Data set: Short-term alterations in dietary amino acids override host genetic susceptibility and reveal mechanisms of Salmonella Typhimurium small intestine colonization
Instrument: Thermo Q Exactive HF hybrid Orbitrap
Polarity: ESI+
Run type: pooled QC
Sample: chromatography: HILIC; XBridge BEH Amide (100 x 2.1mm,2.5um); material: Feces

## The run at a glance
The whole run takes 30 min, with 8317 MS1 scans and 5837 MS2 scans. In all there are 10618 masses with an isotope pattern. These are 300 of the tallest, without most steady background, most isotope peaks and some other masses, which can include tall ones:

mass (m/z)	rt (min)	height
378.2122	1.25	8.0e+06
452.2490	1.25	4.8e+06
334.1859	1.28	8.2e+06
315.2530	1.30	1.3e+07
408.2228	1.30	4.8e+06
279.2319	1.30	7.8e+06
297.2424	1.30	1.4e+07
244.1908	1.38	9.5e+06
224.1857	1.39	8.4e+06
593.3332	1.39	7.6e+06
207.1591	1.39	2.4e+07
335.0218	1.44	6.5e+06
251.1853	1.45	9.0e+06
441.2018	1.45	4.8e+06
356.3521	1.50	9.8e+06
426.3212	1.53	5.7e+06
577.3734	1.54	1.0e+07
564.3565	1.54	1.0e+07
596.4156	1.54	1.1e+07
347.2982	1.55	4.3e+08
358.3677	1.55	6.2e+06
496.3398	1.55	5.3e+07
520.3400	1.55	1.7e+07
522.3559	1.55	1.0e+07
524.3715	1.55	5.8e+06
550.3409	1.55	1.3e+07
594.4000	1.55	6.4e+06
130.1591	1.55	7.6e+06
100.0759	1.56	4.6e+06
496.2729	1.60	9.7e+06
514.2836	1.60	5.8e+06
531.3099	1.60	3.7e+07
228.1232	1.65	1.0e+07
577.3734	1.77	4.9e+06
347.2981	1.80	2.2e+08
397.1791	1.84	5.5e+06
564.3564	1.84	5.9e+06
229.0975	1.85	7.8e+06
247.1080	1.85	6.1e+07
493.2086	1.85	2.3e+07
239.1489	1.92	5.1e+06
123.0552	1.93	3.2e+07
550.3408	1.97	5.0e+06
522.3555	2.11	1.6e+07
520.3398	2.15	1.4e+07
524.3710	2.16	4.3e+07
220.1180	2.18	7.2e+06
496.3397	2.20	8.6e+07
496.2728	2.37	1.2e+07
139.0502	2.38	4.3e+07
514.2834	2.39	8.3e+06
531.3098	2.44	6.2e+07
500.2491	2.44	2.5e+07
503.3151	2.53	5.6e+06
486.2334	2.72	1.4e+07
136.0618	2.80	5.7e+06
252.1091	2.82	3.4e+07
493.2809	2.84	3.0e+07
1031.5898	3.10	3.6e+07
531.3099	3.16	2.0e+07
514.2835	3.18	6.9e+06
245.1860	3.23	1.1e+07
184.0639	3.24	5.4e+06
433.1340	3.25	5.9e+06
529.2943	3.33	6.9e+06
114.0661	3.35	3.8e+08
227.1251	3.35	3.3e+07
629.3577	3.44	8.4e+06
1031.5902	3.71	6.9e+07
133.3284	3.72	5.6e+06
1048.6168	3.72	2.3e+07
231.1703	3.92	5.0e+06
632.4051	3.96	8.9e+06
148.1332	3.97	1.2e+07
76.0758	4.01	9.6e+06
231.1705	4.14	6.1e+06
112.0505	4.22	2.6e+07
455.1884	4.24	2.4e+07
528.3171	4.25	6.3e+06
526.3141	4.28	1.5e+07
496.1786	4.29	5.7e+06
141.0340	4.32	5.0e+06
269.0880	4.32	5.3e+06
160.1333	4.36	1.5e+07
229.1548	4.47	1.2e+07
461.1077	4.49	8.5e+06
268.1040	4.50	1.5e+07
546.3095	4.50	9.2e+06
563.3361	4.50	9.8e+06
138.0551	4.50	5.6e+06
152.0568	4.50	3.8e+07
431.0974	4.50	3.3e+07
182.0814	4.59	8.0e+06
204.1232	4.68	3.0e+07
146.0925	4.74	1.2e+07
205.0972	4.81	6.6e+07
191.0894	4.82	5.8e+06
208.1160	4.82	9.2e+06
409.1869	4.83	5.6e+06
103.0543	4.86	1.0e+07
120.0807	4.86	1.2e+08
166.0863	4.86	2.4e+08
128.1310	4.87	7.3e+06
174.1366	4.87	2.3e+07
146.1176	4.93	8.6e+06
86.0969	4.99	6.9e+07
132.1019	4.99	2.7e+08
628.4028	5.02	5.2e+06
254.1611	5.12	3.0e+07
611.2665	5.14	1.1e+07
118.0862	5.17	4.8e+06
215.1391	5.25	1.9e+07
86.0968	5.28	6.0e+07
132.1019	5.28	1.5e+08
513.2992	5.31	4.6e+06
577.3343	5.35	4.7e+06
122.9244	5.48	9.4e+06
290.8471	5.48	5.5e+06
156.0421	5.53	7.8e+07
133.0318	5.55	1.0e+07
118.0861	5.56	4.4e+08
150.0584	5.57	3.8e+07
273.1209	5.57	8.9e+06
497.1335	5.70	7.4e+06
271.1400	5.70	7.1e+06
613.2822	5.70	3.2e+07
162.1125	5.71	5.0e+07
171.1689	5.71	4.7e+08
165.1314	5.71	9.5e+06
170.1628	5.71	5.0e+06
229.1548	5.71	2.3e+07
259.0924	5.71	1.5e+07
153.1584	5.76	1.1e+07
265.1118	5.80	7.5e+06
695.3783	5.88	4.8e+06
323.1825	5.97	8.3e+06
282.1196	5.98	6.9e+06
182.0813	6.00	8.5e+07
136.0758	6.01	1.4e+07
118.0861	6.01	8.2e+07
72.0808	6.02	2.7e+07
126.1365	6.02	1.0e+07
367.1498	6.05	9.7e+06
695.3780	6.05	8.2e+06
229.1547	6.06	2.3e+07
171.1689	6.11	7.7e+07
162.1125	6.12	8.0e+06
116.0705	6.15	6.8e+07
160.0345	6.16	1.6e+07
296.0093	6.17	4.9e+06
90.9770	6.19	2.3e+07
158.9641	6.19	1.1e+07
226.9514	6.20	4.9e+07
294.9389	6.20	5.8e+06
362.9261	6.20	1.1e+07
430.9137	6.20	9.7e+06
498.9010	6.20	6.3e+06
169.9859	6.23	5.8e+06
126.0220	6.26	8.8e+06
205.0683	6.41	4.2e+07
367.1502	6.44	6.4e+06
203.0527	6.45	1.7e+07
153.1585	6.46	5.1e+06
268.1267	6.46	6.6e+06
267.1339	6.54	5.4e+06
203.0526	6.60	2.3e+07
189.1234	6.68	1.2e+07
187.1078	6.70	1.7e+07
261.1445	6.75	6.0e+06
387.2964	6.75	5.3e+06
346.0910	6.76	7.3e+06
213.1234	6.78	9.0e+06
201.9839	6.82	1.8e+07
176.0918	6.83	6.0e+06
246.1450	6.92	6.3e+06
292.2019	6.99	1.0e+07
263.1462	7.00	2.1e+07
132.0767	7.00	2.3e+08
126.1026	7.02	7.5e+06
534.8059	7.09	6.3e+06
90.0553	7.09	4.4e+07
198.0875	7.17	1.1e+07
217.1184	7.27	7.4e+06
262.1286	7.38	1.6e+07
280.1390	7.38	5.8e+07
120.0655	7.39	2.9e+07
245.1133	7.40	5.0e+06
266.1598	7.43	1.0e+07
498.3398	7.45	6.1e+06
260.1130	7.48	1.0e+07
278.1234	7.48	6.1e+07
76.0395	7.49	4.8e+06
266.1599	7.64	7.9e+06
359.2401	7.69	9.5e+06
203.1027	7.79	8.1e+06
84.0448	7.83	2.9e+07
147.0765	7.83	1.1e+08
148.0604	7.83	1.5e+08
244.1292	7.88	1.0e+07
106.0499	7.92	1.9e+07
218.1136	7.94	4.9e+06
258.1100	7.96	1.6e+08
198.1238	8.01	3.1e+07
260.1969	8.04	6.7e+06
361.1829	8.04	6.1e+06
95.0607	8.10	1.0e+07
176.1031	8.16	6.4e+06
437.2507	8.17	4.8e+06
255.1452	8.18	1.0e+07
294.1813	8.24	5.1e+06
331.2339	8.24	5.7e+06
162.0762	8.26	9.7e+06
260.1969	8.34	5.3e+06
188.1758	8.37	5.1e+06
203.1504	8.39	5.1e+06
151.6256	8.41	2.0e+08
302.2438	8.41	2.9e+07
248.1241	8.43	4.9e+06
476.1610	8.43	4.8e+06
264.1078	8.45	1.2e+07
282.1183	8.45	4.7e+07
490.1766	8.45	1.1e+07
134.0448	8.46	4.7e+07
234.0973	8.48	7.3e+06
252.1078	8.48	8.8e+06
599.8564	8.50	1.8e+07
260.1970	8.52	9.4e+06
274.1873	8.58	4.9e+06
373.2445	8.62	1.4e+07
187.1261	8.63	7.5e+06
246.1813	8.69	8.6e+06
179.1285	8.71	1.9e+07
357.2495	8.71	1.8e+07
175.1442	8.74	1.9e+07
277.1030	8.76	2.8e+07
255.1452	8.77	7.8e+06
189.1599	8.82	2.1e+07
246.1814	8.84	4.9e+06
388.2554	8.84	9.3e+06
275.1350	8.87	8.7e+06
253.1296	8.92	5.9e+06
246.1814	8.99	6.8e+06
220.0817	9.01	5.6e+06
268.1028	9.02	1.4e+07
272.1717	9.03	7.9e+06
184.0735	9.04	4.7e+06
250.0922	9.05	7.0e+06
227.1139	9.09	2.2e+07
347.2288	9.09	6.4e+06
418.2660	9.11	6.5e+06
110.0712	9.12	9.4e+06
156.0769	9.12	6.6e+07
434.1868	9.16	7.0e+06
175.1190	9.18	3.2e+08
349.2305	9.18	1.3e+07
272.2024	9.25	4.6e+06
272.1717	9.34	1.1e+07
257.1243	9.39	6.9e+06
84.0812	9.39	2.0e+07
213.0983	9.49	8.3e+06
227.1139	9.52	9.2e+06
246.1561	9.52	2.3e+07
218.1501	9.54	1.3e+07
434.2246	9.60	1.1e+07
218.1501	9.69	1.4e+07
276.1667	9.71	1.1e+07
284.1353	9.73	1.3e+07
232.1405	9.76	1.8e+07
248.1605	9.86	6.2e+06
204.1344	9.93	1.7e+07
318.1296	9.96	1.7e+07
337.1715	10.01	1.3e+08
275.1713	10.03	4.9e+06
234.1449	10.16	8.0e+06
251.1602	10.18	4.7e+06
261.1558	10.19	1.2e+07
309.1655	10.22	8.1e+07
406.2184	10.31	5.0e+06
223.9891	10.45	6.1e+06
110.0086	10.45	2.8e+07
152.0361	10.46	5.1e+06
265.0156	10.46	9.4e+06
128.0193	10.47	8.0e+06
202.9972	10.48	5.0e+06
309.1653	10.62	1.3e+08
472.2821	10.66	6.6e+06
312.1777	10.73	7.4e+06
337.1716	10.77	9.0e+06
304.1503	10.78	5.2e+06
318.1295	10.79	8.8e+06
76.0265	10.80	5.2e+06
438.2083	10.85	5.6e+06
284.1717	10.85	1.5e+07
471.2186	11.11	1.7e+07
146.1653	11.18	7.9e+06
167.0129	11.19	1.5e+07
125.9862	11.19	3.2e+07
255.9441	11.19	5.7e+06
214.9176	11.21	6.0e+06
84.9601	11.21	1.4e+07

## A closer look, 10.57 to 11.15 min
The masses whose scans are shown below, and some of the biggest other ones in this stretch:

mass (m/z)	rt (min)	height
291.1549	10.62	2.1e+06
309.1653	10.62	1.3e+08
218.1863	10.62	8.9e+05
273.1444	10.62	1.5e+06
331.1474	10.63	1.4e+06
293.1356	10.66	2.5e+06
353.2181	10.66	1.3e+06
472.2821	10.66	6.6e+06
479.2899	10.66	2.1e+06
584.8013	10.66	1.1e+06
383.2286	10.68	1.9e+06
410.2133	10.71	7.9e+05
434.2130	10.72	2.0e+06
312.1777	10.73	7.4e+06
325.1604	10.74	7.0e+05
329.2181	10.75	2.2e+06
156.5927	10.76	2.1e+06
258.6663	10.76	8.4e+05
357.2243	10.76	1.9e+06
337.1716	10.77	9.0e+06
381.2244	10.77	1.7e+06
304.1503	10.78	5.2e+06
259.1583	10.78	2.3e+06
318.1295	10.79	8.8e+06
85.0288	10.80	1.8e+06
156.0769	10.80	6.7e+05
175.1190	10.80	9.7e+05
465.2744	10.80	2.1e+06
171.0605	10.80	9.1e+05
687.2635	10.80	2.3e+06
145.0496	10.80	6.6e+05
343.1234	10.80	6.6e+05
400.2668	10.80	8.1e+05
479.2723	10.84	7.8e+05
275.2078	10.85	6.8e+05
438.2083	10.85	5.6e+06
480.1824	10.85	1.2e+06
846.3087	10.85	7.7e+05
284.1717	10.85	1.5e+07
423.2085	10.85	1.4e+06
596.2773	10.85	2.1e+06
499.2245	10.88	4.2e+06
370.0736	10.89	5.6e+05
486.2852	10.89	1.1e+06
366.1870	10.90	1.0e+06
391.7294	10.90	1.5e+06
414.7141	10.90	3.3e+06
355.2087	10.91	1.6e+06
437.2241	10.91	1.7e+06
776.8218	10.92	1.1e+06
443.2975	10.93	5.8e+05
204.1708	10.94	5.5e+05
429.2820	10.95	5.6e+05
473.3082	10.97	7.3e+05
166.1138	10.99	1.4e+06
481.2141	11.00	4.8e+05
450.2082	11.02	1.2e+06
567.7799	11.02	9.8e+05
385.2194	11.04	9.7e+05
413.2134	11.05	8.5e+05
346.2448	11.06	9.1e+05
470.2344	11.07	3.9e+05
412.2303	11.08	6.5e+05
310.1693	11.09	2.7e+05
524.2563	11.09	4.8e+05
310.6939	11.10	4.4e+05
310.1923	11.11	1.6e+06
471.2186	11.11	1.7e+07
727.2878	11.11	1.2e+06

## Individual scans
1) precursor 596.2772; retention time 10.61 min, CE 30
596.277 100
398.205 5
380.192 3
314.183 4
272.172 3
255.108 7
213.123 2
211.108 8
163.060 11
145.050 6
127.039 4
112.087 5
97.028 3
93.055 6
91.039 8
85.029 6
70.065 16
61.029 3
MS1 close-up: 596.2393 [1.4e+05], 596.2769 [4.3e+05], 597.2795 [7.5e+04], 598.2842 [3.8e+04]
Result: C23H42N5O13+; most likely C23H41N5O13 as [M+H]+. No structure assigned. A better scan would help confirm this.

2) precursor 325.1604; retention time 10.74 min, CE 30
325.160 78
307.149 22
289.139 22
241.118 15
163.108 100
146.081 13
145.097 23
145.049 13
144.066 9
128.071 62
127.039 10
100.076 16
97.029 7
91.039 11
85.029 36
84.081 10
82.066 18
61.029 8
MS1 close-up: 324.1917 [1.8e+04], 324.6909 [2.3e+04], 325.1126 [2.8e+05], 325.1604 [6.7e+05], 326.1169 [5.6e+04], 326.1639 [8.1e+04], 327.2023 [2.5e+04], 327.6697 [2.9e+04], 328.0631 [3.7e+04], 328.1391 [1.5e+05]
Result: [M+H]+ of C12H24N2O8; probably 5-(beta-galactosyloxy)-lysine, NCC(CCC(N)C(=O)O)OC1OC(CO)C(O)C(O)C1O or a near isomer.

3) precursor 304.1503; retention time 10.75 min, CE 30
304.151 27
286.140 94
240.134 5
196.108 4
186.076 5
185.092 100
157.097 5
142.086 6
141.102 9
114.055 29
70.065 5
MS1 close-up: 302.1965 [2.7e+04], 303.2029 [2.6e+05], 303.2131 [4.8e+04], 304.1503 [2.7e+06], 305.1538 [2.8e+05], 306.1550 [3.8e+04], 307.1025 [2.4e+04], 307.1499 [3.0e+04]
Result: Assigned product ions: 286.140 C12H20N3O5+, 185.092 C8H13N2O3+. [M+H]+ of C12H21N3O6, probably Nicotianamine, NC(CCNC(CCN1CCC1C(=O)O)C(=O)O)C(=O)O. Likely class: Carboxylic acids and derivatives.
Chance of each structure for C12H21N3O6 [M+H]+:
  Nicotianamine, NC(CCNC(CCN1CCC1C(=O)O)C(=O)O)C(=O)O 76%
  something else 24%

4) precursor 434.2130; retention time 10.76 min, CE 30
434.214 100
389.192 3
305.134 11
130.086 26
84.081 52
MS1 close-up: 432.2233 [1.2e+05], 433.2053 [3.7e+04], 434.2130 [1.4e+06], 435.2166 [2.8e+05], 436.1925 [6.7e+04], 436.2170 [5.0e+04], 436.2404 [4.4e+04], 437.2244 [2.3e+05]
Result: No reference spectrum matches. Formula candidates: C18H32N3O9+ 0.78. If right, neutral C18H31N3O9, [M+H]+. Small ions: 130.086 C6H12NO2+, 84.081 C5H10N+.

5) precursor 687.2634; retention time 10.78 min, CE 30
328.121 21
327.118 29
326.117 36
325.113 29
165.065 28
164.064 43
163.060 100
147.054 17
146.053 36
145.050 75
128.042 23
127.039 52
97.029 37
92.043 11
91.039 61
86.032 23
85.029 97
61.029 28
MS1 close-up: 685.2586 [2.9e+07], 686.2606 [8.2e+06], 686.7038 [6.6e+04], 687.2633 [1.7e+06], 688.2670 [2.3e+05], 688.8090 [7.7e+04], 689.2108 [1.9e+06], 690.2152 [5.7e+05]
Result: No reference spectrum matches. No formula scored well. Small ions: 163.060 C6H11O5+, 145.050 C6H9O4+, 127.039 C6H7O3+, 91.039 C3H7O3+, 85.029 C4H5O2+.

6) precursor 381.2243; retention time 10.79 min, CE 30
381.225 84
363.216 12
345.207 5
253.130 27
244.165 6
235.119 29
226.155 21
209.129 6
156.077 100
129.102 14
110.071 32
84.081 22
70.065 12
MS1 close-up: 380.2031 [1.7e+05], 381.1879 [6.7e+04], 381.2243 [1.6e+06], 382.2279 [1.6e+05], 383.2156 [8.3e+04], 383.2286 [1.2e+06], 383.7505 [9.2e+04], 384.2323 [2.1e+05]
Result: Tentatively NCCCCC(N)C(=O)N1CCCC1C(=O)NC(Cc1cnc[nH]1)C(=O)O or a related isomer (C17H28N6O4, [M+H]+).
Chance of each structure for C17H28N6O4 [M+H]+:
  NCCCCC(N)C(=O)N1CCCC1C(=O)NC(Cc1cnc[nH]1)C(=O)O 15%
  NCCCCC(N)C(=O)NC(Cc1cnc[nH]1)C(=O)N1CCCC1C(=O)O 4%
  something else 81%

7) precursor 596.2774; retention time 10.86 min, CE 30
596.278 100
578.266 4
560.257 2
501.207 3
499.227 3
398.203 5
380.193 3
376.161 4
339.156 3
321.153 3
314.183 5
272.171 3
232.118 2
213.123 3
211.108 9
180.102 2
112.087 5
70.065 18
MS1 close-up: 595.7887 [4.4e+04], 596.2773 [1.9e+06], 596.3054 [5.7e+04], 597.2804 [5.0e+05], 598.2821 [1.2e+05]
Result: C23H42N5O13+; most likely C23H41N5O13 as [M+H]+. No structure assigned.

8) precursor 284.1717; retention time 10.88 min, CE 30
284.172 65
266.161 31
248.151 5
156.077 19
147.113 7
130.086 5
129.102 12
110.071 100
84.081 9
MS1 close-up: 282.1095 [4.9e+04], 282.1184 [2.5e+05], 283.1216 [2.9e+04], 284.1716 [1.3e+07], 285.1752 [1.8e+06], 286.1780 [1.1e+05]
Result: Tentatively Histidinyl-Lysine, NCCCCC(NC(=O)C(N)Cc1c[nH]cn1)C(=O)O or a related isomer (C12H21N5O3, [M+H]+).
Chance of each structure for C12H21N5O3 [M+H]+:
  Histidinyl-Lysine, NCCCCC(NC(=O)C(N)Cc1c[nH]cn1)C(=O)O 33%
  lysylhistidine, NCCCCC(N)C(=O)NC(Cc1cnc[nH]1)C(=O)O 14%
  something else 53%

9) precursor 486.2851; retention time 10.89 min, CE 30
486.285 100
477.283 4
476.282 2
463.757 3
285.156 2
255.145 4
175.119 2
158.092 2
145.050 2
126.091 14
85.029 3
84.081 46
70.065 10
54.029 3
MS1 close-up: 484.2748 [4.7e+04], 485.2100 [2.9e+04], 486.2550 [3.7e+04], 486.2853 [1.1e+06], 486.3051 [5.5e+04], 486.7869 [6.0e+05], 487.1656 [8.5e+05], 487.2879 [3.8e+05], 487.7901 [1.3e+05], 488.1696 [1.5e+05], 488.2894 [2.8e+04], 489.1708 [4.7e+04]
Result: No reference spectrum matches. No formula scored well. Small ions: 126.091 C7H12NO+, 85.029 C4H5O2+, 84.081 C5H10N+, 70.065 C4H8N+.

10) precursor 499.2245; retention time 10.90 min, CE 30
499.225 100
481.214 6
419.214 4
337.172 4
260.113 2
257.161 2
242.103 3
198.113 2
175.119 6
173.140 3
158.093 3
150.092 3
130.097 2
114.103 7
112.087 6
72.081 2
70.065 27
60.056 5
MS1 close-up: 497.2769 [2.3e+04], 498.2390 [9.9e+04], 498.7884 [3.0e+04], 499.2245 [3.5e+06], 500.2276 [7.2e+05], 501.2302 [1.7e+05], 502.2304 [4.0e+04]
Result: Best ion formula, uncertain: C18H35N4O12+.
Chance of each structure for C18H34N4O12 [M+H]+:
  NC(N)=NCCCC(NCC1(O)OCC(O)C(OC2OC(CO)C(O)C(O)C2O)C1O)C(=O)O 17%
  N2-Maltulosylarginine, N=C(N)NCCCC(NCC1(O)OCC(OC2OC(CO)C(O)C(O)C2O)C(O)C1O)C(=O)O 4%
  something else 79%

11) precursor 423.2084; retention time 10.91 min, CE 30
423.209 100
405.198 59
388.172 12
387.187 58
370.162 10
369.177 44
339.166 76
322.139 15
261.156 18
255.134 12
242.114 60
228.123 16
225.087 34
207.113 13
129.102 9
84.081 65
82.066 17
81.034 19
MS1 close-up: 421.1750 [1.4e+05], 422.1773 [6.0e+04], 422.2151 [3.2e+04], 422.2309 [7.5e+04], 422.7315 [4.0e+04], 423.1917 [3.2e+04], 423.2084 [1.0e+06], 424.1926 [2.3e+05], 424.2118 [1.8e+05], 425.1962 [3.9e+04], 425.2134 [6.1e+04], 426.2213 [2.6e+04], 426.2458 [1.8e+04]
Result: Fragment formulas: 242.114 C10H16N3O4+, 84.081 C5H10N+. C16H31N4O9+; most likely C16H30N4O9 as [M+H]+. No structure assigned.
Chance of each structure for C16H30N4O9 [M+H]+:
  NC(=O)CC(NC(=O)C(N)CCCCNCC(=O)C(O)C(O)C(O)CO)C(=O)O (in silico) 17%
  something else 83%

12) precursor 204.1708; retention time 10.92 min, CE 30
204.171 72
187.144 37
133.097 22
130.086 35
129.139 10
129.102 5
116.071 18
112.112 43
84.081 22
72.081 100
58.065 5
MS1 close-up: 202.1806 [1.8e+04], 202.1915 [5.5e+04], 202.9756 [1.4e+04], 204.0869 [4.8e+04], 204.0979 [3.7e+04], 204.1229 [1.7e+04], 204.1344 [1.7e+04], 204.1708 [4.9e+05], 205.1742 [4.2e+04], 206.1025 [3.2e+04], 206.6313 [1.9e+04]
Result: Fragment formulas: 187.144 C9H19N2O2+, 112.112 C7H14N+, 72.081 C4H10N+. C9H22N3O2+; most likely C9H21N3O2 as [M+H]+. No structure assigned.

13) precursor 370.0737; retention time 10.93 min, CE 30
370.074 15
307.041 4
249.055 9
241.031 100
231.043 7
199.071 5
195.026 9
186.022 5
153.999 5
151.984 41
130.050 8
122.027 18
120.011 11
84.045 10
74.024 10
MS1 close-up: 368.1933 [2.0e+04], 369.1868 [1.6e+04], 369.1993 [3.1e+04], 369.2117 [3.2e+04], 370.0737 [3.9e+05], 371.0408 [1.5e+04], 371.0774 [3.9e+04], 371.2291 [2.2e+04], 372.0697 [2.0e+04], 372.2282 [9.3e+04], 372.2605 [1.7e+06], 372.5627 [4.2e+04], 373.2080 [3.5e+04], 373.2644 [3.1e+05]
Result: [M+H]+ of C11H19N3O7S2; best candidate, uncertain: NC(CCC(=O)NC(CSSCC(N)C(=O)O)C(=O)O)C(=O)O. Likely class: Carboxylic acids and derivatives.
Chance of each structure for C11H19N3O7S2 [M+H]+:
  NC(CCC(=O)NC(CSSCC(N)C(=O)O)C(=O)O)C(=O)O 61%
  something else 39%

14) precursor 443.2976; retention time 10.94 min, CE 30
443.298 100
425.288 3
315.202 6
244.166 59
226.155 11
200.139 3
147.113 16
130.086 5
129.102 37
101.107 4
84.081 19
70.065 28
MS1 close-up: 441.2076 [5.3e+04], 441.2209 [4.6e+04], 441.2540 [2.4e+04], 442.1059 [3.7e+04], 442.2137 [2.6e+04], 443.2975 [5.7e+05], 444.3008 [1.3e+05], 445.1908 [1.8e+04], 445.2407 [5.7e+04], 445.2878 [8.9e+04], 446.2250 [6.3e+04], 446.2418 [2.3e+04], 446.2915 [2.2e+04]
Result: Fragment formulas: 244.166 C11H22N3O3+, 129.102 C6H13N2O+, 70.065 C4H8N+. Tentatively CC(NC(=O)C(N)CCCCN)C(=O)N1CCCC1C(=O)NC(CCCCN)C(=O)O or a related isomer (C20H38N6O5, [M+H]+). Likely class: Polypeptides.

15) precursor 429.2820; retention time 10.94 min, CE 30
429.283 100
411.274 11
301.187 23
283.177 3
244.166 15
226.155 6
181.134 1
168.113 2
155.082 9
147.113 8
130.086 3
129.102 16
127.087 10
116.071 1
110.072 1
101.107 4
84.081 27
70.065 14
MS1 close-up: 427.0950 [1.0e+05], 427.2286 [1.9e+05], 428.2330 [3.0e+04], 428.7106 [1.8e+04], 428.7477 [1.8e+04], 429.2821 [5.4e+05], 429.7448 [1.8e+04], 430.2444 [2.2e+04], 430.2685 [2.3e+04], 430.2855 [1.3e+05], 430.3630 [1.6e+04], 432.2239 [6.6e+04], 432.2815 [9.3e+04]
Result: C19H37N6O5+; most likely C19H36N6O5 as [M+H]+. No structure assigned. Likely class: Polypeptides.
Chance of each structure for C19H36N6O5 [M+H]+:
  NCCCCC(N)C(=O)NCC(=O)N1CCCC1C(=O)NC(CCCCN)C(=O)O (in silico) 17%
  something else 83%

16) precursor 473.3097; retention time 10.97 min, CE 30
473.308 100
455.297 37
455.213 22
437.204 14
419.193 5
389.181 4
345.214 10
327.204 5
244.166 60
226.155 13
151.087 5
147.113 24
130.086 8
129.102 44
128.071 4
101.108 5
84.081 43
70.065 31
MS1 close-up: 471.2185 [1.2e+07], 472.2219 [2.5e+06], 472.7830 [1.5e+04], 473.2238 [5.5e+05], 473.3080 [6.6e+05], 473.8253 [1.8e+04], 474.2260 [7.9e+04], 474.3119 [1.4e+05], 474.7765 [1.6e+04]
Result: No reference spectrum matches. Formula candidates: C24H42N4NaO4+ 0.14; C21H41N6O6+ 0.08. Small ions: 147.113 C6H15N2O2+, 130.086 C6H12NO2+, 129.102 C6H13N2O+, 84.081 C5H10N+, 70.065 C4H8N+.

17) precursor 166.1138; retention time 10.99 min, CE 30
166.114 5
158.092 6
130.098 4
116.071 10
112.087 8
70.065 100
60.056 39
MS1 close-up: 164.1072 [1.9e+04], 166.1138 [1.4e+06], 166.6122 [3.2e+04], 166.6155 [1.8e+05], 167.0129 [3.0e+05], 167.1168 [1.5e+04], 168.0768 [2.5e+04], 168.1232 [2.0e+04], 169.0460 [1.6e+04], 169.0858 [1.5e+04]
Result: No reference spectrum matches. No formula scored well.

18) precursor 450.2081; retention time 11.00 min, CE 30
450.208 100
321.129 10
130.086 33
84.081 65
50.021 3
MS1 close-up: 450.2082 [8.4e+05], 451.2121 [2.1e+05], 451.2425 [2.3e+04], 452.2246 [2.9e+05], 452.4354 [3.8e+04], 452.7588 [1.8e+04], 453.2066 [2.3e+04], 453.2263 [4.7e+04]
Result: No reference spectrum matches. No formula scored well. Small ions: 130.086 C6H12NO2+, 84.081 C5H10N+.

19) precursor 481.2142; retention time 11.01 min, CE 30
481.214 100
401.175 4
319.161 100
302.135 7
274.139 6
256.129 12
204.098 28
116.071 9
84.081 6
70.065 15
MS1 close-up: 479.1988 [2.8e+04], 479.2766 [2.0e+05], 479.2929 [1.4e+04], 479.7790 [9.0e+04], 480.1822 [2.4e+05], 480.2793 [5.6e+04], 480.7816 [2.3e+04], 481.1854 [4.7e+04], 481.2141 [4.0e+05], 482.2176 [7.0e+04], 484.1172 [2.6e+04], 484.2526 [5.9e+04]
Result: Assigned ions: 319.161 C12H23N4O6+, 204.098 C7H14N3O4+. C18H33N4O11+; most likely C18H32N4O11 as [M+H]+. No structure assigned. Likely class: Carboxylic acids and derivatives.
Chance of each structure for C18H32N4O11 [M+H]+:
  NC(CCCN=C1NC(=O)C(CC(O)C(O)COC2OC(CO)C(O)C(O)C2O)N1)C(=O)O (in silico) 10%
  something else 90%

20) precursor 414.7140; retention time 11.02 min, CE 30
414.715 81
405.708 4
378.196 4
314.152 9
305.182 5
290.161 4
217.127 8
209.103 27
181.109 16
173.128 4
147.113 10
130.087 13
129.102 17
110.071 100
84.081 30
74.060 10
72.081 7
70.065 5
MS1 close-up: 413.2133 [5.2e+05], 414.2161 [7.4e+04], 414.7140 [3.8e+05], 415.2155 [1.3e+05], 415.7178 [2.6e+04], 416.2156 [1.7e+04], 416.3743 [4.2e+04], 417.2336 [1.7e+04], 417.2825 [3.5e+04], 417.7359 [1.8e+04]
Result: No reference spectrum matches. No formula scored well. Small ions: 147.113 C6H15N2O2+, 130.087 C6H12NO2+, 129.102 C6H13N2O+, 110.071 C5H8N3+, 84.081 C5H10N+.

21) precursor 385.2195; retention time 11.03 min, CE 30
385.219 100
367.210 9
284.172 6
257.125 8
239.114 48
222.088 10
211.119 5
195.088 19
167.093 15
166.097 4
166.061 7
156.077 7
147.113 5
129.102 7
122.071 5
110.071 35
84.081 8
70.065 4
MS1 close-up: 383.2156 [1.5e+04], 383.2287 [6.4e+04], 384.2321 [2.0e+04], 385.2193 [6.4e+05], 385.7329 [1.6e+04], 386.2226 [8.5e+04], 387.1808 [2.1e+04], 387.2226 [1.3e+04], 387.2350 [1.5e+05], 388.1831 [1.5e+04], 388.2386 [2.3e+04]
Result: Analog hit: glycyl-l-histidyl-l-lysine | NCCCCC(NC(=O)C(Cc1c[nH]cn1)NC(=O)CN)C(=O)O | [M+H]+ | delta +44.0262 | +C2H4O. That gives C16H28N6O5 ([M+H]+). The scaffold is a hypothesis.

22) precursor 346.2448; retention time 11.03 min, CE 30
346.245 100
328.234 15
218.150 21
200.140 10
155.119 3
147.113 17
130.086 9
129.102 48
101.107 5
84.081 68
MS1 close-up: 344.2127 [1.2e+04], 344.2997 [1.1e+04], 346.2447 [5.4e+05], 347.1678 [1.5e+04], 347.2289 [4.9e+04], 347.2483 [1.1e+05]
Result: C15H32N5O4+; most likely C15H31N5O4 as [M+H]+. No structure assigned.
Chance of each structure for C15H31N5O4 [M+H]+:
  lysylalanyllysine, CC(NC(=O)C(N)CCCCN)C(=O)NC(CCCCN)C(=O)O 46%
  something else 54%

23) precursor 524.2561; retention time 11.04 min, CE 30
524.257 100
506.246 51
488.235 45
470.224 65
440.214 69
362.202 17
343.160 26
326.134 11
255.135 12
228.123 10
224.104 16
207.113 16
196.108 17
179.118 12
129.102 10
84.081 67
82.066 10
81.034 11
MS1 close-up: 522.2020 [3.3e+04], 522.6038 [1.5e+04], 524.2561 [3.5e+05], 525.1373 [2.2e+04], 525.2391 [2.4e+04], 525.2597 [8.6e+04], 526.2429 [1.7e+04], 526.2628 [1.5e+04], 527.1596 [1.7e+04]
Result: C20H38N5O11+; most likely C20H37N5O11 as [M+H]+. No structure assigned.

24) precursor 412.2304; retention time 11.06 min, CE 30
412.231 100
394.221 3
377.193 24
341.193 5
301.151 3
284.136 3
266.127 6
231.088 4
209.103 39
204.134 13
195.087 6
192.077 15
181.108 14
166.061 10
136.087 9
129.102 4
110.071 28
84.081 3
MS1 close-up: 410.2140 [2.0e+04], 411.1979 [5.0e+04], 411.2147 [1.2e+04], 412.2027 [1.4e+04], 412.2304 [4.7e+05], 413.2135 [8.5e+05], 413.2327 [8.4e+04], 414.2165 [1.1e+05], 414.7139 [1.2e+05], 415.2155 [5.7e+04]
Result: C17H30N7O5+; most likely C17H29N7O5 as [M+H]+. No structure assigned. Likely class: Polypeptides.
Chance of each structure for C17H29N7O5 [M+H]+:
  CC(N)C(=O)NC(Cc1cnc[nH]1)C(=O)NCC(=O)NC(CCCCN)C(=O)O (in silico) 20%
  something else 80%

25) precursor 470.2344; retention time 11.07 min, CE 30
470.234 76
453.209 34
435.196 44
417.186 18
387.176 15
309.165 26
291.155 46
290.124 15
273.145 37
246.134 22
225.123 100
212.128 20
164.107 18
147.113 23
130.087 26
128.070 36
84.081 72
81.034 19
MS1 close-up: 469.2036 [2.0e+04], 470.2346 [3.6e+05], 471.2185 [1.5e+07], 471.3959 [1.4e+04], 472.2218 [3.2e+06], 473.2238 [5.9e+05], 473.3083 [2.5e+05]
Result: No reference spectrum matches. Formula candidates: C18H36N3O11+ 0.90. Neutral losses: NH3 to 453.209. Small ions: 164.107 C10H14NO+, 147.113 C6H15N2O2+, 128.070 C6H10NO2+, 84.081 C5H10N+, 81.034 C5H5O+.

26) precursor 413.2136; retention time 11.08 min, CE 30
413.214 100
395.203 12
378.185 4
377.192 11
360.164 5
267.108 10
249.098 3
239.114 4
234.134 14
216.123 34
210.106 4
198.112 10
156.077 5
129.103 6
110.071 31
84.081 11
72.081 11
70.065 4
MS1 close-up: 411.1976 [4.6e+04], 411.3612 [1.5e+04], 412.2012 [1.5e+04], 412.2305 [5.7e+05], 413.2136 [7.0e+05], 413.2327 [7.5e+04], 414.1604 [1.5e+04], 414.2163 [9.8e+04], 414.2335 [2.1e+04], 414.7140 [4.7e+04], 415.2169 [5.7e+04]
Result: Best ion formula, uncertain: C16H33N2O10+.

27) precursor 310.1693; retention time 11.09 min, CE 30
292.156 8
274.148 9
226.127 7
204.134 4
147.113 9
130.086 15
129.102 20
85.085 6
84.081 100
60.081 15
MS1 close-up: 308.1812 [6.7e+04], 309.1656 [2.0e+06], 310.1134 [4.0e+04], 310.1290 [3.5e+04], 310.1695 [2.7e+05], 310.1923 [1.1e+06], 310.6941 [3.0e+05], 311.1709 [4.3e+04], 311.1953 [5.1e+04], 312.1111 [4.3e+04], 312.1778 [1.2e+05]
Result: [M+H]+ of C12H24N2O7, probably fructosyl-lysine, NC(CCCCNCC(=O)C(O)C(O)C(O)CO)C(=O)O. Likely class: Carboxylic acids and derivatives. The selected precursor is its M+1 isotope peak. The spectrum may be mixed.

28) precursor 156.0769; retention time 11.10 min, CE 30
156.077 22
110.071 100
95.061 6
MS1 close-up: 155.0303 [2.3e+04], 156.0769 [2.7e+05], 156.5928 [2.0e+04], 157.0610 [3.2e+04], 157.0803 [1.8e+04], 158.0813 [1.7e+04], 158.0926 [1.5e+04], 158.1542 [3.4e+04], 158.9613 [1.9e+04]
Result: This mass peaks at the same time as that of scan 6, which has this ion among its fragments, so it may be a piece broken off in the ion source. Going by this scan only: Ion formula C6H10N3O2+; adduct and structure open. Likely class: Carboxylic acids and derivatives. Possibly formed in the source.

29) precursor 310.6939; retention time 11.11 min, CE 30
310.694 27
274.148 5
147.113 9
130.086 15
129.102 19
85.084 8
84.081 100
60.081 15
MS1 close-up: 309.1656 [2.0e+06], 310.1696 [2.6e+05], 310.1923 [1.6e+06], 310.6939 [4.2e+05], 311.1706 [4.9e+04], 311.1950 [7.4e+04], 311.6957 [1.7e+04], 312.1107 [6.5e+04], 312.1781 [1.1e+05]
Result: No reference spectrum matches. No formula scored well. Small ions: 84.081 C5H10N+, 60.081 C3H10N+. The spectrum may be mixed.

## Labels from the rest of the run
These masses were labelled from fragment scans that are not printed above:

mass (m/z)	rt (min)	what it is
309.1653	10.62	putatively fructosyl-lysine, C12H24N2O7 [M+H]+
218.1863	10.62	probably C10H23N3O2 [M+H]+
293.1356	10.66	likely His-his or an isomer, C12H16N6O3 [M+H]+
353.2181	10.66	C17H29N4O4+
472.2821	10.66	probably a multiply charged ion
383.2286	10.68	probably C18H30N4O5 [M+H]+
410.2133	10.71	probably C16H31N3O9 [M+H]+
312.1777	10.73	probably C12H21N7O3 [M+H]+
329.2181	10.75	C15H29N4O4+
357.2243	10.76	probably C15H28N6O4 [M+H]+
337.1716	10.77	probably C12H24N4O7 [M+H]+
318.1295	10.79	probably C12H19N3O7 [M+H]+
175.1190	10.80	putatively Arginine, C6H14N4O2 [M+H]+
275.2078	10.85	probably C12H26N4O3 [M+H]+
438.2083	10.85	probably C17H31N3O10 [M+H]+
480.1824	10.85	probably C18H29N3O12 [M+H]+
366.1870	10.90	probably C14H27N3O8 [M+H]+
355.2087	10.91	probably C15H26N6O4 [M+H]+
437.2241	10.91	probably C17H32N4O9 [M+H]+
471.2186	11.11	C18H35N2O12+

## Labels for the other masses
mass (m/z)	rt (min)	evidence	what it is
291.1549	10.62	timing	probably [M+H-H2O]+ of the molecule that gives 309.1653 (putatively fructosyl-lysine)
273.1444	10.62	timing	probably [M+H-2H2O]+ of the molecule that gives 309.1653 (putatively fructosyl-lysine)
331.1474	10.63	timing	probably [M+Na]+ of the molecule that gives 309.1653 (putatively fructosyl-lysine)
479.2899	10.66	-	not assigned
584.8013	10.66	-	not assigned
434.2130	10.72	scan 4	not assigned
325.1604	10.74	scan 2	likely 5-(beta-galactosyloxy)-lysine or an isomer, C12H24N2O8 [M+H]+
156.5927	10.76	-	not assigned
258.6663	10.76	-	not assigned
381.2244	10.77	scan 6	tentatively NCCCCC(N)C(=O)N1CCCC1C(=O)NC(Cc1cnc[nH]1)C(=O)O or an isomer, C17H28N6O4 [M+H]+
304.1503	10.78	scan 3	likely Nicotianamine, C12H21N3O6 [M+H]+
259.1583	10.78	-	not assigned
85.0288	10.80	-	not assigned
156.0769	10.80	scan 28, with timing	C6H10N3O2+, probably an in-source fragment of the molecule that gives 381.2244 (C17H28N6O4)
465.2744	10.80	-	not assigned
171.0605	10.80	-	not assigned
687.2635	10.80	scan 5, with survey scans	probably an isotope peak of 684.2555
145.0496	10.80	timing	probably an in-source fragment of the molecule that gives 596.2773 (C23H41N5O13)
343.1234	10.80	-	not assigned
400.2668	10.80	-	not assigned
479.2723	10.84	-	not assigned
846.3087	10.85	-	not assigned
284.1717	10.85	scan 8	tentatively Histidinyl-Lysine or an isomer, C12H21N5O3 [M+H]+
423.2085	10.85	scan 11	probably C16H30N4O9 [M+H]+
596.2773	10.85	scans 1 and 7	probably C23H41N5O13 [M+H]+
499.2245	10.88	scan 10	tentatively C18H35N4O12+
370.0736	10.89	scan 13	tentatively NC(CCC(=O)NC(CSSCC(N)C(=O)O)C(=O)O)C(=O)O, C11H19N3O7S2 [M+H]+
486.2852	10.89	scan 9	not assigned
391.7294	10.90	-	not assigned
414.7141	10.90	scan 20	not assigned
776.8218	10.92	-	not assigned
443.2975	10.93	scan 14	tentatively CC(NC(=O)C(N)CCCCN)C(=O)N1CCCC1C(=O)NC(CCCCN)C(=O)O or an isomer, C20H38N6O5 [M+H]+
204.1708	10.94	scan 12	probably C9H21N3O2 [M+H]+
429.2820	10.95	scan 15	probably C19H36N6O5 [M+H]+
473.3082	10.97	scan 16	not assigned
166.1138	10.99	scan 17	not assigned
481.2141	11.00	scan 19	probably C18H32N4O11 [M+H]+
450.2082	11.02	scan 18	not assigned
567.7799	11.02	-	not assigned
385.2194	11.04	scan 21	probably C16H28N6O5 [M+H]+
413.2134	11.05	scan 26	tentatively C16H33N2O10+
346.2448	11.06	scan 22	probably C15H31N5O4 [M+H]+
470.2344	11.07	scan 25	not assigned
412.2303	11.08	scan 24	probably C17H29N7O5 [M+H]+
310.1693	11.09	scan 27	perhaps an isotope peak of C12H25N2O7+
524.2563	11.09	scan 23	probably C20H37N5O11 [M+H]+
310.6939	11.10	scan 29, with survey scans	probably an isotope peak of 310.1923
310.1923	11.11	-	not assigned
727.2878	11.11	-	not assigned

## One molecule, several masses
- At 10.62 min, 4 masses probably come from one molecule, putatively fructosyl-lysine (C12H24N2O7): 309.1653 [M+H]+, 331.1474 [M+Na]+, 291.1549 [M+H-H2O]+ and 273.1444 [M+H-2H2O]+.
- At 10.77 min, 2 masses probably come from one molecule, tentatively NCCCCC(N)C(=O)N1CCCC1C(=O)NC(Cc1cnc[nH]1)C(=O)O or an isomer (C17H28N6O4): 381.2244 [M+H]+ and 156.0769 fragment.
- At 10.85 min, 2 masses probably come from one molecule, C23H41N5O13: 596.2773 [M+H]+ and 145.0496 fragment.